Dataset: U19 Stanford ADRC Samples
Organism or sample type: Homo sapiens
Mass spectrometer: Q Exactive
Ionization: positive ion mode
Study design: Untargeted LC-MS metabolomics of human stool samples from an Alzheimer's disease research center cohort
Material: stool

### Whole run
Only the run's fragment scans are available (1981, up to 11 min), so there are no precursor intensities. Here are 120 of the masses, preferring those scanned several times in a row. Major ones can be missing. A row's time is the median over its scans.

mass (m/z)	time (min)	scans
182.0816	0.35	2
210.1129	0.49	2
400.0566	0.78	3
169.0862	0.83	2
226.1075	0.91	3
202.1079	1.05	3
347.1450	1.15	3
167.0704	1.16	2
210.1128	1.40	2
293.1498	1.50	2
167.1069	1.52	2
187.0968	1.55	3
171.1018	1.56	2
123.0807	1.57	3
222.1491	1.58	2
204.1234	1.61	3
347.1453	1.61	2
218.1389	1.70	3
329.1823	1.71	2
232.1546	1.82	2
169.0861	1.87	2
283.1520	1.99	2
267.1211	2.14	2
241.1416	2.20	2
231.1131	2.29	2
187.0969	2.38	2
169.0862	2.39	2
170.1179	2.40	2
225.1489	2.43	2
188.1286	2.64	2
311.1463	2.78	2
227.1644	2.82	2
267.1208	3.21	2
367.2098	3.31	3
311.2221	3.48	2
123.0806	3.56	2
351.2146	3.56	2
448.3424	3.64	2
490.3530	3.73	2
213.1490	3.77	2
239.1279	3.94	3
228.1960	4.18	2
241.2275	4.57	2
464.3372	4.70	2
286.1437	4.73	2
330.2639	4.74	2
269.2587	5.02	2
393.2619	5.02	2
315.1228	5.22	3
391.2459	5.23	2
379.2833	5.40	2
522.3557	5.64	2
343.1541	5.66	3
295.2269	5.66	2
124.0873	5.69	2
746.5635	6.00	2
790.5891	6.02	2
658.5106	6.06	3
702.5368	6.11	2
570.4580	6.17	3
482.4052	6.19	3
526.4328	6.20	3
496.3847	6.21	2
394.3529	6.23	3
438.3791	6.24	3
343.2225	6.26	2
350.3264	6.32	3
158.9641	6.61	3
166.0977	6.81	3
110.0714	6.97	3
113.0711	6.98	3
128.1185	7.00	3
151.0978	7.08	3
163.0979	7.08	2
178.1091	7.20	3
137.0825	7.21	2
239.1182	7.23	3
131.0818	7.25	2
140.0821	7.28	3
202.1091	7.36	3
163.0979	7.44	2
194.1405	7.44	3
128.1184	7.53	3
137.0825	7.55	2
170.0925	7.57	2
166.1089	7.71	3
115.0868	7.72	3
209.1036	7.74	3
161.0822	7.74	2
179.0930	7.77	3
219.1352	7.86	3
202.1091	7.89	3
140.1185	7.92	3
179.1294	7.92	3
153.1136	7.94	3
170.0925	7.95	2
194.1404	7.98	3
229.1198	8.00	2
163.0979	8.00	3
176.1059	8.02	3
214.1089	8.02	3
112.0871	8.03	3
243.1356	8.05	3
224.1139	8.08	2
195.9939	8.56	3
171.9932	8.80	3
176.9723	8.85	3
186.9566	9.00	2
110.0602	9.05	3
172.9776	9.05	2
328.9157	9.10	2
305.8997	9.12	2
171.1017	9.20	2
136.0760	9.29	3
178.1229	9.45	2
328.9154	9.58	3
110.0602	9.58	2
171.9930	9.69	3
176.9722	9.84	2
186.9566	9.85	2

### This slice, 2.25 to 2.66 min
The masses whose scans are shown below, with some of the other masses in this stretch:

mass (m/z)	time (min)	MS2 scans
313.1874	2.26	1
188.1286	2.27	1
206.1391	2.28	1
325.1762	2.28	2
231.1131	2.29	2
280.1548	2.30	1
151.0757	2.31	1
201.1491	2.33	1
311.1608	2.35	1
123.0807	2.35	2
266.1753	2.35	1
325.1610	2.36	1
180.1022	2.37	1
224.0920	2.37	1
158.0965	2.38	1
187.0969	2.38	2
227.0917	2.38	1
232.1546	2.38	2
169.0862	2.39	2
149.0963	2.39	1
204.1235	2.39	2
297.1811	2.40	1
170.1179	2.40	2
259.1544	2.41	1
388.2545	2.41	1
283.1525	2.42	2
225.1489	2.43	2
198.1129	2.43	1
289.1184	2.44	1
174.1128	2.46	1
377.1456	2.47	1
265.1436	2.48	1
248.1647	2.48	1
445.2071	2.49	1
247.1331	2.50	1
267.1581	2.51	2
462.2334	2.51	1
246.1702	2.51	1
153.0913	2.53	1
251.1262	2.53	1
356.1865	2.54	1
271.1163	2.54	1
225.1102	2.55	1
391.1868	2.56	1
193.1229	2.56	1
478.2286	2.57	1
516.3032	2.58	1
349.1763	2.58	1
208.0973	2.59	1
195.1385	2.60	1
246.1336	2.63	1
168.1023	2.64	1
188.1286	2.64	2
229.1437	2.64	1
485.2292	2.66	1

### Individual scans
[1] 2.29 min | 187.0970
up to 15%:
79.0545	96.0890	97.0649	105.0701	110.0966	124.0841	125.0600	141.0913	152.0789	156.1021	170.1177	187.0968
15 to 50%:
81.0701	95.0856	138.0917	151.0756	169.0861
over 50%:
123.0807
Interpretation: Ion formula C9H15O4+; adduct and structure open. Estimated probability 1.00.
Annotated peaks:
187.0968 = C9H15O4+ precursor
169.0861 = C9H13O3+ (loss of H2O)
151.0756 = C9H11O2+ (loss of 2 H2O)
141.0913 = C8H13O2+ (loss of CH2O2)
123.0807 = C8H11O+ (loss of CH2O2 + H2O)
105.0701 = C8H9+
95.0856 = C7H11+ (loss of C2H4O4)
81.0701 = C6H9+ (loss of C3H6O4)
79.0545 = C6H7+ (loss of C3H8O4)

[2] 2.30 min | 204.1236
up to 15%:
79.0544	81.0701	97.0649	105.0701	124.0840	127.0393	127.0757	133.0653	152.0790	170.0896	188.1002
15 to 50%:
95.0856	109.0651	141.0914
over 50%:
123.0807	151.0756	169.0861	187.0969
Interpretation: Ion formula C9H18NO4+; adduct and structure open. Estimated probability 1.00.
Annotated peaks:
187.0969 = C9H15O4+ (loss of NH3)
169.0861 = C9H13O3+ (loss of H2O + NH3)
151.0756 = C9H11O2+ (loss of 2 H2O + NH3)
141.0914 = C8H13O2+ (loss of CH5NO2)
123.0807 = C8H11O+
109.0651 = C7H9O+
105.0701 = C8H9+
95.0856 = C7H11+ (loss of C2H7NO4)
81.0701 = C6H9+ (loss of C3H9NO4)
79.0544 = C6H7+

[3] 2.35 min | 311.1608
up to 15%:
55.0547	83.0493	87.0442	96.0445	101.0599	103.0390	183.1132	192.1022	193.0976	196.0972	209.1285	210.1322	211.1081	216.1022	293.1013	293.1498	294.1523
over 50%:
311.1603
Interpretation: Tentative composition C15H23N2O5+. Estimated probability 0.81.
Annotated peaks:
311.1603 = C15H23N2O5+ precursor
293.1498 = C15H21N2O4+ (loss of H2O)
216.1022 = C13H14NO2+
211.1081 = C10H15N2O3+ (loss of C5H8O2)
209.1285 = C11H17N2O2+ (loss of C4H6O3)
196.0972 = C10H14NO3+ (loss of C5H9NO2)
193.0976 = C10H13N2O2+ (loss of C5H10O3)
192.1022 = C11H14NO2+ (loss of C4H9NO3)
183.1132 = C9H15N2O2+ (loss of C6H8O3)
103.0390 = C4H7O3+
101.0599 = C5H9O2+
96.0445 = C5H6NO+
87.0442 = C4H7O2+
83.0493 = C5H7O+
55.0547 = C4H7+

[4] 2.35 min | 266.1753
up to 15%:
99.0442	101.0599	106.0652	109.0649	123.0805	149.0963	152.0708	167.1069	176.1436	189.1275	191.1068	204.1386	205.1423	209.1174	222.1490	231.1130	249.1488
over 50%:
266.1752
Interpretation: Ion formula C15H24NO3+; adduct and structure open. Estimated probability 0.99.
Annotated peaks:
266.1752 = C15H24NO3+ precursor
249.1488 = C15H21O3+ (loss of NH3)
222.1490 = C13H20NO2+ (loss of C2H4O)
209.1174 = C12H17O3+ (loss of C3H7N)
204.1386 = C13H18NO+ (loss of C2H6O2)
191.1068 = C12H15O2+ (loss of C3H9NO)
189.1275 = C13H17O+ (loss of C2H7NO2)
176.1436 = C12H18N+ (loss of C3H6O3)
167.1069 = C10H15O2+ (loss of C5H9NO)
152.0708 = C8H10NO2+ (loss of C7H14O)
149.0963 = C10H13O+ (loss of C5H11NO2)
123.0805 = C8H11O+ (loss of C7H13NO2)
109.0649 = C7H9O+ (loss of C8H15NO2)
106.0652 = C7H8N+ (loss of C8H16O3)
101.0599 = C5H9O2+ (loss of C10H15NO)
99.0442 = C5H7O2+ (loss of C10H17NO)

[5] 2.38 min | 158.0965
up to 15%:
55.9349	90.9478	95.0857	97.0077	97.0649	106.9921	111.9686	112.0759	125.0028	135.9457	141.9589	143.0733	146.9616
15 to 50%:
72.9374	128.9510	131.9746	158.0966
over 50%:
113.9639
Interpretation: Ion formula C11H12N+; adduct and structure open. A better scan would help confirm this. Much of the strong signal is not assigned to this ion.

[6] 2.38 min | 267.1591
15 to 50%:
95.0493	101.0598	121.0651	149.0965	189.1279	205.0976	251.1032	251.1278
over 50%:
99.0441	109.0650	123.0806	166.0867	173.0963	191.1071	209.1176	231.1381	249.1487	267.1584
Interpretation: Ion formula C15H23O4+; adduct and structure open. Estimated probability 0.99.
Annotated peaks:
267.1584 = C15H23O4+ precursor
251.1278 = C14H19O4+ (loss of CH4)
249.1487 = C15H21O3+ (loss of H2O)
231.1381 = C15H19O2+ (loss of 2 H2O)
209.1176 = C12H17O3+ (loss of C3H6O)
191.1071 = C12H15O2+ (loss of C3H8O2)
189.1279 = C13H17O+ (loss of C2H6O3)
173.0963 = C12H13O+
149.0965 = C10H13O+ (loss of C5H10O3)
123.0806 = C8H11O+ (loss of C7H12O3)
121.0651 = C8H9O+ (loss of C7H14O3)
109.0650 = C7H9O+ (loss of C8H14O3)
101.0598 = C5H9O2+ (loss of C10H14O2)
99.0441 = C5H7O2+ (loss of C10H16O2)
95.0493 = C6H7O+ (loss of C9H16O3)

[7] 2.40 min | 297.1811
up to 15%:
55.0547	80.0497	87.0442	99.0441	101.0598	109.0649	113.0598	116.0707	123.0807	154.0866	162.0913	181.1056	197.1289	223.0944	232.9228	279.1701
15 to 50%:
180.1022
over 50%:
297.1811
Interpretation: Ion formula C15H25N2O4+; adduct and structure open. Estimated probability 0.99.
Annotated peaks:
297.1811 = C15H25N2O4+ precursor
279.1701 = C15H23N2O3+ (loss of H2O)
197.1289 = C10H17N2O2+ (loss of C5H8O2)
180.1022 = C10H14NO2+ (loss of C5H11NO2)
113.0598 = C6H9O2+ (loss of C9H16N2O2)
101.0598 = C5H9O2+ (loss of C10H16N2O2)
87.0442 = C4H7O2+
80.0497 = C5H6N+

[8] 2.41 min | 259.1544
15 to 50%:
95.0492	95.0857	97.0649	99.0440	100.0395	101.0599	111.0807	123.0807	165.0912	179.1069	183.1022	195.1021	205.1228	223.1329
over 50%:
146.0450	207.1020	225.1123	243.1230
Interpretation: Likely formula C13H22O5 ([M+H]+, ion C13H23O5+). Estimated probability 0.76.
Annotated peaks:
243.1230 = C12H19O5+ (loss of CH4)
225.1123 = C12H17O4+
223.1329 = C13H19O3+ (loss of 2 H2O)
207.1020 = C12H15O3+
205.1228 = C13H17O2+ (loss of 3 H2O)
195.1021 = C11H15O3+
183.1022 = C10H15O3+ (loss of C3H8O2)
179.1069 = C11H15O2+
165.0912 = C10H13O2+
123.0807 = C8H11O+ (loss of C5H12O4)
111.0807 = C7H11O+ (loss of C6H12O4)
101.0599 = C5H9O2+ (loss of C8H14O3)
99.0440 = C5H7O2+ (loss of C8H16O3)
97.0649 = C6H9O+ (loss of C7H14O4)
95.0857 = C7H11+ (loss of C6H12O5)
95.0492 = C6H7O+ (loss of C7H16O4)

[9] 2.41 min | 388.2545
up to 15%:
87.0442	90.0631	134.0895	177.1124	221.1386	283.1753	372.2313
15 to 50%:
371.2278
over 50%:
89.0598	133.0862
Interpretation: C16H34O9, seen as [M+NH4]+; assigned to Octaethylene glycol, OCCOCCOCCOCCOCCOCCOCCOCCO. Estimated probability 0.90. Likely class: Organooxygen compounds.
Ranked candidates for C16H34O9 [M+NH4]+:
0.90 Octaethylene glycol, OCCOCCOCCOCCOCCOCCOCCOCCO
0.10 something else
Annotated peaks:
371.2278 = C16H35O9+ (loss of NH3)
177.1124 = C8H17O4+ from *CCOCCOCCOCCO
133.0862 = C6H13O3+ from *CCOCCOCCO
89.0598 = C4H9O2+ from *CCOCCO

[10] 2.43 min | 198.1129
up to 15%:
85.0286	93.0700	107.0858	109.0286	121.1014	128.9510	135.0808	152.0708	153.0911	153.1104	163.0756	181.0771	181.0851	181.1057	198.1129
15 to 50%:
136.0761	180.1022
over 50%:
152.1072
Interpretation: Ion formula C10H16NO3+; adduct and structure open. Estimated probability 0.99.
Annotated peaks:
198.1129 = C10H16NO3+ precursor
180.1022 = C10H14NO2+ (loss of H2O)
163.0756 = C10H11O2+ (loss of H2O + NH3)
153.0911 = C9H13O2+ (loss of CH3NO)
152.1072 = C9H14NO+ (loss of CH2O2)
152.0708 = C8H10NO2+ (loss of C2H6O)
136.0761 = C8H10NO+ (loss of C2H6O2)
135.0808 = C9H11O+ (loss of CH5NO2)
121.1014 = C9H13+ (loss of CH3NO3)
109.0286 = C6H5O2+ (loss of C4H11NO)
107.0858 = C8H11+ (loss of C2H5NO3)
93.0700 = C7H9+ (loss of C3H7NO3)
85.0286 = C4H5O2+ (loss of C6H11NO)

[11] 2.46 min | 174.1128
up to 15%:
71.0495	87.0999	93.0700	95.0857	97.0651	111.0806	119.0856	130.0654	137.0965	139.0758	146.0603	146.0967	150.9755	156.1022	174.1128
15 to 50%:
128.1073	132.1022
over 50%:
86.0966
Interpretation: C8H15NO3, [M+H]+: N-acetyl-l-leucine or an isomer (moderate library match). CC(=O)NC(CC(C)C)C(=O)O.
Annotated peaks:
174.1128 = C8H16NO3+ precursor
156.1022 = C8H14NO2+ (loss of H2O)
132.1022 = C6H14NO2+ (loss of C2H2O)
128.1073 = C7H14NO+ (loss of CH2O2)
86.0966 = C5H12N+ (loss of C3H4O3)

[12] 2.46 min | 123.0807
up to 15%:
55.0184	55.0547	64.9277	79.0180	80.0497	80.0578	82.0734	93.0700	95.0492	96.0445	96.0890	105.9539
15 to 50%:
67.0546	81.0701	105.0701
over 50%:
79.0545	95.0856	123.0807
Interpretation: Ion formula C8H11O+; adduct and structure open. Estimated probability 1.00.
Annotated peaks:
123.0807 = C8H11O+ precursor
105.0701 = C8H9+ (loss of H2O)
95.0856 = C7H11+ (loss of CO)
95.0492 = C6H7O+ (loss of C2H4)
93.0700 = C7H9+ (loss of CH2O)
81.0701 = C6H9+ (loss of C2H2O)
79.0545 = C6H7+ (loss of C2H4O)
67.0546 = C5H7+ (loss of C3H4O)
55.0547 = C4H7+ (loss of C4H4O)
55.0184 = C3H3O+ (loss of C5H8)

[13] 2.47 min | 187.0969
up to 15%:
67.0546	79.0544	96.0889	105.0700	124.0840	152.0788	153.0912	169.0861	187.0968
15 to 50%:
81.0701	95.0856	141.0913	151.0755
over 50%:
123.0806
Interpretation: Ion formula C9H15O4+; adduct and structure open. Estimated probability 1.00.
Annotated peaks:
187.0968 = C9H15O4+ precursor
169.0861 = C9H13O3+ (loss of H2O)
151.0755 = C9H11O2+ (loss of 2 H2O)
141.0913 = C8H13O2+ (loss of CH2O2)
123.0806 = C8H11O+ (loss of CH2O2 + H2O)
105.0700 = C8H9+
95.0856 = C7H11+ (loss of C2H4O4)
81.0701 = C6H9+ (loss of C3H6O4)
79.0544 = C6H7+ (loss of C3H8O4)

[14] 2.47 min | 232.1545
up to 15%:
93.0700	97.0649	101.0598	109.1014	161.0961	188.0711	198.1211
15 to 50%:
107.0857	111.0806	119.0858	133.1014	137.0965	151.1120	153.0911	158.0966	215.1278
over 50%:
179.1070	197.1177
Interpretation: Ion formula C11H22NO4+; adduct and structure open. Estimated probability 1.00.
Annotated peaks:
215.1278 = C11H19O4+ (loss of NH3)
197.1177 = C11H17O3+ (loss of H2O + NH3)
179.1070 = C11H15O2+ (loss of 2 H2O + NH3)
161.0961 = C11H13O+
153.0911 = C9H13O2+
151.1120 = C10H15O+
137.0965 = C9H13O+
133.1014 = C10H13+
119.0858 = C9H11+
111.0806 = C7H11O+ (loss of C4H11NO3)
109.1014 = C8H13+ (loss of C3H9NO4)
107.0857 = C8H11+
101.0598 = C5H9O2+ (loss of C6H13NO2)
97.0649 = C6H9O+ (loss of C5H13NO3)
93.0700 = C7H9+

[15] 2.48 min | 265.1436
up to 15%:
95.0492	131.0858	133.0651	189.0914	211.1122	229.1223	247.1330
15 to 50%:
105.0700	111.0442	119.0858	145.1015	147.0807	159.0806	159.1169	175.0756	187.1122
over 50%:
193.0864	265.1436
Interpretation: Ion formula C15H21O4+; adduct and structure open. Estimated probability 1.00.
Annotated peaks:
265.1436 = C15H21O4+ precursor
247.1330 = C15H19O3+ (loss of H2O)
229.1223 = C15H17O2+ (loss of 2 H2O)
211.1122 = C15H15O+ (loss of 3 H2O)
193.0864 = C11H13O3+ (loss of C4H8O)
189.0914 = C12H13O2+ (loss of C3H8O2)
187.1122 = C13H15O+ (loss of C2H6O3)
175.0756 = C11H11O2+ (loss of C4H10O2)
159.1169 = C12H15+ (loss of C3H6O4)
159.0806 = C11H11O+ (loss of C4H10O3)
147.0807 = C10H11O+ (loss of C5H10O3)
145.1015 = C11H13+ (loss of C4H8O4)
133.0651 = C9H9O+ (loss of C6H12O3)
131.0858 = C10H11+ (loss of C5H10O4)
119.0858 = C9H11+ (loss of C6H10O4)
111.0442 = C6H7O2+ (loss of C9H14O2)
105.0700 = C8H9+ (loss of C7H12O4)
95.0492 = C6H7O+ (loss of C9H14O3)

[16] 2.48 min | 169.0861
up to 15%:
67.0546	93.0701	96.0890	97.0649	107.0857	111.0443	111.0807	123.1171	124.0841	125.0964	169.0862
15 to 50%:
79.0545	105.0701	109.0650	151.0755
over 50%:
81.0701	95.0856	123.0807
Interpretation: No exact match. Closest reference: Terrein, CCCC1CC(=O)C(=O)C1=O ([M+H]+ 155.0703), shifted by +14.0157 (+CH2). (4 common, 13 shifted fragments) So [M+H]+ of C9H12O3. Suggests one more CH2 (methylated form or homolog). Treat the relationship as a lead only.
Annotated peaks:
169.0862 = C9H13O3+ precursor
151.0755 = C9H11O2+ (loss of H2O)
123.0807 = C8H11O+ (loss of CH2O2)
111.0807 = C7H11O+ (loss of C2H2O2)
111.0443 = C6H7O2+ (loss of C3H6O)
109.0650 = C7H9O+ (loss of C2H4O2)
107.0857 = C8H11+ (loss of CH2O3)
105.0701 = C8H9+ (loss of CH2O2 + H2O)
97.0649 = C6H9O+ (loss of C3H4O2)
95.0856 = C7H11+ (loss of C2H2O3)
93.0701 = C7H9+ (loss of C2H4O3)
81.0701 = C6H9+ (loss of C3H4O3)
79.0545 = C6H7+ (loss of C3H6O3)
67.0546 = C5H7+ (loss of C4H6O3)

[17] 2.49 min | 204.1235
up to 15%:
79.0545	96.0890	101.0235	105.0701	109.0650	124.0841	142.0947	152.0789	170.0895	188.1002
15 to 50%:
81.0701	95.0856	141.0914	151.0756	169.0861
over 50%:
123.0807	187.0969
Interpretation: Ion formula C9H18NO4+; adduct and structure open. Estimated probability 1.00.
Annotated peaks:
187.0969 = C9H15O4+ (loss of NH3)
169.0861 = C9H13O3+ (loss of H2O + NH3)
151.0756 = C9H11O2+ (loss of 2 H2O + NH3)
141.0914 = C8H13O2+ (loss of CH5NO2)
123.0807 = C8H11O+
105.0701 = C8H9+
95.0856 = C7H11+ (loss of C2H7NO4)
81.0701 = C6H9+ (loss of C3H9NO4)
79.0545 = C6H7+

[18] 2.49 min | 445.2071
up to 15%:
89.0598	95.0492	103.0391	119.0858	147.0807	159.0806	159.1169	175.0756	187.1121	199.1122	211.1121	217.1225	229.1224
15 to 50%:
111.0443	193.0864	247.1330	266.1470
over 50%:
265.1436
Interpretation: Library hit: CC(C=CC1(O)C2(C)COC1(C)CC(OC1OC(CO)C(O)C(O)C1O)C2)=CC(=O)O; C21H32O10; [M+H]+. Isomers are not excluded.
Annotated peaks:
265.1436 = C15H21O4+ (loss of C6H12O6)
247.1330 = C15H19O3+ (loss of C6H14O7)
229.1224 = C15H17O2+
217.1225 = C14H17O2+
211.1121 = C15H15O+
199.1122 = C14H15O+
193.0864 = C11H13O3+
187.1121 = C13H15O+
175.0756 = C11H11O2+
159.1169 = C12H15+
159.0806 = C11H11O+
147.0807 = C10H11O+
119.0858 = C9H11+
111.0443 = C6H7O2+
95.0492 = C6H7O+

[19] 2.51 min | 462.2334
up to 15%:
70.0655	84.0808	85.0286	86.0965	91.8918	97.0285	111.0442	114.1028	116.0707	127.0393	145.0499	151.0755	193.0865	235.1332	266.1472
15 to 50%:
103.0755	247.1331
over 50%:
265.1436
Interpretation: Elutes with scan 18, and together they fit one molecule, C21H32O10, as [M+H]+ there and [M+NH4]+ here. So this ion is probably C21H36NO10+.
Annotated peaks:
265.1436 = C15H21O4+ (loss of C6H15NO6)
247.1331 = C15H19O3+
235.1332 = C14H19O3+
193.0865 = C11H13O3+
151.0755 = C9H11O2+
145.0499 = C6H9O4+
127.0393 = C6H7O3+
111.0442 = C6H7O2+
103.0755 = C5H11O2+
97.0285 = C5H5O2+
85.0286 = C4H5O2+

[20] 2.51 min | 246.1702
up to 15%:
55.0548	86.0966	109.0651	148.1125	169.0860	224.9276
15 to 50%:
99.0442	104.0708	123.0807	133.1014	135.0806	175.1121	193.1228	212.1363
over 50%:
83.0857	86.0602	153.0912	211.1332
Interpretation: Ion formula C12H24NO4+; adduct and structure open. Estimated probability 1.00.
Annotated peaks:
211.1332 = C12H19O3+ (loss of H2O + NH3)
193.1228 = C12H17O2+ (loss of 2 H2O + NH3)
175.1121 = C12H15O+
169.0860 = C9H13O3+
153.0912 = C9H13O2+
135.0806 = C9H11O+
133.1014 = C10H13+
123.0807 = C8H11O+
109.0651 = C7H9O+
99.0442 = C5H7O2+ (loss of C7H17NO2)
83.0857 = C6H11+ (loss of C6H13NO4)
55.0548 = C4H7+ (loss of C8H17NO4)

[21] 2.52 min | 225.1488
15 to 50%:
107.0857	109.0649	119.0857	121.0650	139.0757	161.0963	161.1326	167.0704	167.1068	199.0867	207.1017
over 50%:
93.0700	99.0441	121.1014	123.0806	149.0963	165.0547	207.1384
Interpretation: Ion formula C13H21O3+; adduct and structure open. Estimated probability 1.00.
Annotated peaks:
207.1384 = C13H19O2+ (loss of H2O)
167.1068 = C10H15O2+ (loss of C3H6O)
167.0704 = C9H11O3+ (loss of C4H10)
161.1326 = C12H17+ (loss of CH2O2 + H2O)
161.0963 = C11H13O+
149.0963 = C10H13O+ (loss of C3H8O2)
139.0757 = C8H11O2+ (loss of C5H10O)
123.0806 = C8H11O+ (loss of C5H10O2)
121.1014 = C9H13+ (loss of C4H8O3)
121.0650 = C8H9O+ (loss of C5H12O2)
119.0857 = C9H11+ (loss of C4H10O3)
109.0649 = C7H9O+ (loss of C6H12O2)
107.0857 = C8H11+ (loss of C5H10O3)
99.0441 = C5H7O2+ (loss of C8H14O)
93.0700 = C7H9+ (loss of C6H12O3)

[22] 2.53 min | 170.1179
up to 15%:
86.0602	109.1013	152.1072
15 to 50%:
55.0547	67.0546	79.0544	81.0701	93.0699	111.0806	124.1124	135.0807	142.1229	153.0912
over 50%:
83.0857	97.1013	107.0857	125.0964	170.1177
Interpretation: Ion formula C9H16NO2+; adduct and structure open. Estimated probability 1.00.
Annotated peaks:
170.1177 = C9H16NO2+ precursor
153.0912 = C9H13O2+ (loss of NH3)
152.1072 = C9H14NO+ (loss of H2O)
142.1229 = C8H16NO+ (loss of CO)
135.0807 = C9H11O+ (loss of H2O + NH3)
125.0964 = C8H13O+ (loss of CH3NO)
124.1124 = C8H14N+ (loss of CH2O2)
111.0806 = C7H11O+ (loss of C2H5NO)
109.1013 = C8H13+ (loss of CH3NO2)
107.0857 = C8H11+ (loss of CH5NO2)
97.1013 = C7H13+ (loss of C2H3NO2)
93.0699 = C7H9+ (loss of C2H7NO2)
86.0602 = C4H8NO+ (loss of C5H8O)
83.0857 = C6H11+ (loss of C3H5NO2)
81.0701 = C6H9+ (loss of C3H7NO2)
79.0544 = C6H7+ (loss of C3H9NO2)
67.0546 = C5H7+ (loss of C4H9NO2)
55.0547 = C4H7+ (loss of C5H9NO2)

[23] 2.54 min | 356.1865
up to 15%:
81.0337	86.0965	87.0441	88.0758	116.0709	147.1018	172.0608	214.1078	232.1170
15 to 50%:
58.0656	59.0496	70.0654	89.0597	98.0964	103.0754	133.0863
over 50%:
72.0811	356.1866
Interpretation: Tentative composition C21H26NO4+. Estimated probability 0.83.
Annotated peaks:
356.1866 = C21H26NO4+ precursor
214.1078 = C10H16NO4+ (loss of C11H10)
172.0608 = C7H10NO4+ (loss of C14H16)
147.1018 = C7H15O3+
116.0709 = C5H10NO2+
103.0754 = C5H11O2+
98.0964 = C6H12N+
88.0758 = C4H10NO+
87.0441 = C4H7O2+
86.0965 = C5H12N+
81.0337 = C5H5O+
72.0811 = C4H10N+
70.0654 = C4H8N+
59.0496 = C3H7O+
58.0656 = C3H8N+

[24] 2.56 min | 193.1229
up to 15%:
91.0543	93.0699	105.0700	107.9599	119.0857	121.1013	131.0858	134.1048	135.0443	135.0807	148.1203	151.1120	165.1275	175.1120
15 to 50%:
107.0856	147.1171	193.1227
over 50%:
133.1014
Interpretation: Ion formula C12H17O2+; adduct and structure open. Estimated probability 1.00.
Annotated peaks:
193.1227 = C12H17O2+ precursor
175.1120 = C12H15O+ (loss of H2O)
165.1275 = C11H17O+ (loss of CO)
147.1171 = C11H15+ (loss of CH2O2)
135.0443 = C8H7O2+ (loss of C4H10)
133.1014 = C10H13+ (loss of C2H4O2)
131.0858 = C10H11+ (loss of C2H6O2)
121.1013 = C9H13+ (loss of C3H4O2)
119.0857 = C9H11+ (loss of C3H6O2)
107.0856 = C8H11+ (loss of C4H6O2)
105.0700 = C8H9+ (loss of C4H8O2)
91.0543 = C7H7+ (loss of C5H10O2)

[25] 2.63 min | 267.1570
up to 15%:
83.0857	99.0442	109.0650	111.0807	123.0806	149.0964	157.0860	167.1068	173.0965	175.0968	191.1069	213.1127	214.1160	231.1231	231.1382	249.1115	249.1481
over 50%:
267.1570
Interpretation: Likely formula C13H24O4 ([M+Na]+, ion C13H24NaO4+). Estimated probability 0.78.
Annotated peaks:
267.1570 = C13H24NaO4+ precursor
175.0968 = C8H15O4+ (loss of C5H9Na)
167.1068 = C10H15O2+
157.0860 = C8H13O3+ (loss of C5H11NaO)
149.0964 = C10H13O+
123.0806 = C8H11O+
111.0807 = C7H11O+ (loss of C6H13NaO3)
109.0650 = C7H9O+
99.0442 = C5H7O2+ (loss of C8H17NaO2)
83.0857 = C6H11+ (loss of C7H13NaO4)

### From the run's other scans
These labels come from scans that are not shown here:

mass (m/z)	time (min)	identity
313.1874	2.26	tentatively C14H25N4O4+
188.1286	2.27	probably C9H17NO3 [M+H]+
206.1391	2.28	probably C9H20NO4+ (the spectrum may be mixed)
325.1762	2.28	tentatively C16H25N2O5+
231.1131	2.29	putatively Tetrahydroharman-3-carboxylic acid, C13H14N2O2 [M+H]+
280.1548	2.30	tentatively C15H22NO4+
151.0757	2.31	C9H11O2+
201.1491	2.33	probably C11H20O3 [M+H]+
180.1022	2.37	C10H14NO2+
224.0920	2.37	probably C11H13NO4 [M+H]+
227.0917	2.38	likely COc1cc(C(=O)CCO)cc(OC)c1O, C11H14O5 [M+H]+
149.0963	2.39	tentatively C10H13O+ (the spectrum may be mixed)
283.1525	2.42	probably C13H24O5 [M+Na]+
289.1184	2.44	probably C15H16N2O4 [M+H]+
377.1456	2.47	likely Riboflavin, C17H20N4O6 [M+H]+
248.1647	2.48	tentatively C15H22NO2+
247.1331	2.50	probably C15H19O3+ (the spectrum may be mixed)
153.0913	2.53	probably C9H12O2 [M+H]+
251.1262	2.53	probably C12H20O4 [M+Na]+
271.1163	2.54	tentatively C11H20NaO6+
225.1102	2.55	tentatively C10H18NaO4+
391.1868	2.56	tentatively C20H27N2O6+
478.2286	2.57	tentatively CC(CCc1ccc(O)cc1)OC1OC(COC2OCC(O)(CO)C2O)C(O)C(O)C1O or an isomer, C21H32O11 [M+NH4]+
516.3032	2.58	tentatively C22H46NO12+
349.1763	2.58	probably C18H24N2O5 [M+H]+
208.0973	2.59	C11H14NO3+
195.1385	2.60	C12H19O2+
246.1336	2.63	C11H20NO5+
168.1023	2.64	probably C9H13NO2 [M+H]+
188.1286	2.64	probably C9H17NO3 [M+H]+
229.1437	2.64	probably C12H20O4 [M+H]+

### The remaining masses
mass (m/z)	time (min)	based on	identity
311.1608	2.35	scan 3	tentatively C15H23N2O5+
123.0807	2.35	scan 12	C8H11O+
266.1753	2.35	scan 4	C15H24NO3+
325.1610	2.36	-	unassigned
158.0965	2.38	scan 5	probably C11H12N+ (the spectrum may be mixed)
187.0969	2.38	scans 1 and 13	C9H15O4+
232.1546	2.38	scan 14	C11H22NO4+
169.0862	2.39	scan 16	probably C9H12O3 [M+H]+
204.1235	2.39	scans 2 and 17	C9H18NO4+
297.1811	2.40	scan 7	C15H25N2O4+
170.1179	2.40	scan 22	C9H16NO2+
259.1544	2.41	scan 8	probably C13H22O5 [M+H]+
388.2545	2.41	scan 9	Octaethylene glycol, C16H34O9 [M+NH4]+, usually a lab contaminant
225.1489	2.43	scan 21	C13H21O3+
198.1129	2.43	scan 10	C10H16NO3+
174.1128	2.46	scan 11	tentatively N-acetyl-l-leucine or an isomer, C8H15NO3 [M+H]+
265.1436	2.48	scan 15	C15H21O4+
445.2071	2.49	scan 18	putatively CC(C=CC1(O)C2(C)COC1(C)CC(OC1OC(CO)C(O)C(O)C1O)C2)=CC(=O)O or an isomer, C21H32O10 [M+H]+
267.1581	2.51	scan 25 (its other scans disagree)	probably C13H24O4 [M+Na]+
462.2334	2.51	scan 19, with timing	probably [M+NH4]+ of the molecule that gives 445.2071 (C21H32O10)
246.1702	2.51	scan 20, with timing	probably [M+NH4]+ of the molecule that gives 251.1262 (C12H20O4)
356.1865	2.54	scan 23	tentatively C21H26NO4+
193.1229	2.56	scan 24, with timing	probably [M+H-2H2O]+ of the molecule that gives 229.1437 (C12H20O4)
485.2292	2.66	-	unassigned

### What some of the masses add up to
- At 2.49 min, 2 masses probably come from one molecule, putatively CC(C=CC1(O)C2(C)COC1(C)CC(OC1OC(CO)C(O)C(O)C1O)C2)=CC(=O)O or an isomer (C21H32O10): 445.2071 [M+H]+ and 462.2334 [M+NH4]+.
- At 2.53 min, 2 masses probably come from one molecule, C12H20O4: 251.1262 [M+Na]+ and 246.1702 [M+NH4]+.
- At 2.64 min, 2 masses probably come from one molecule, C12H20O4: 229.1437 [M+H]+ and 193.1229 [M+H-2H2O]+.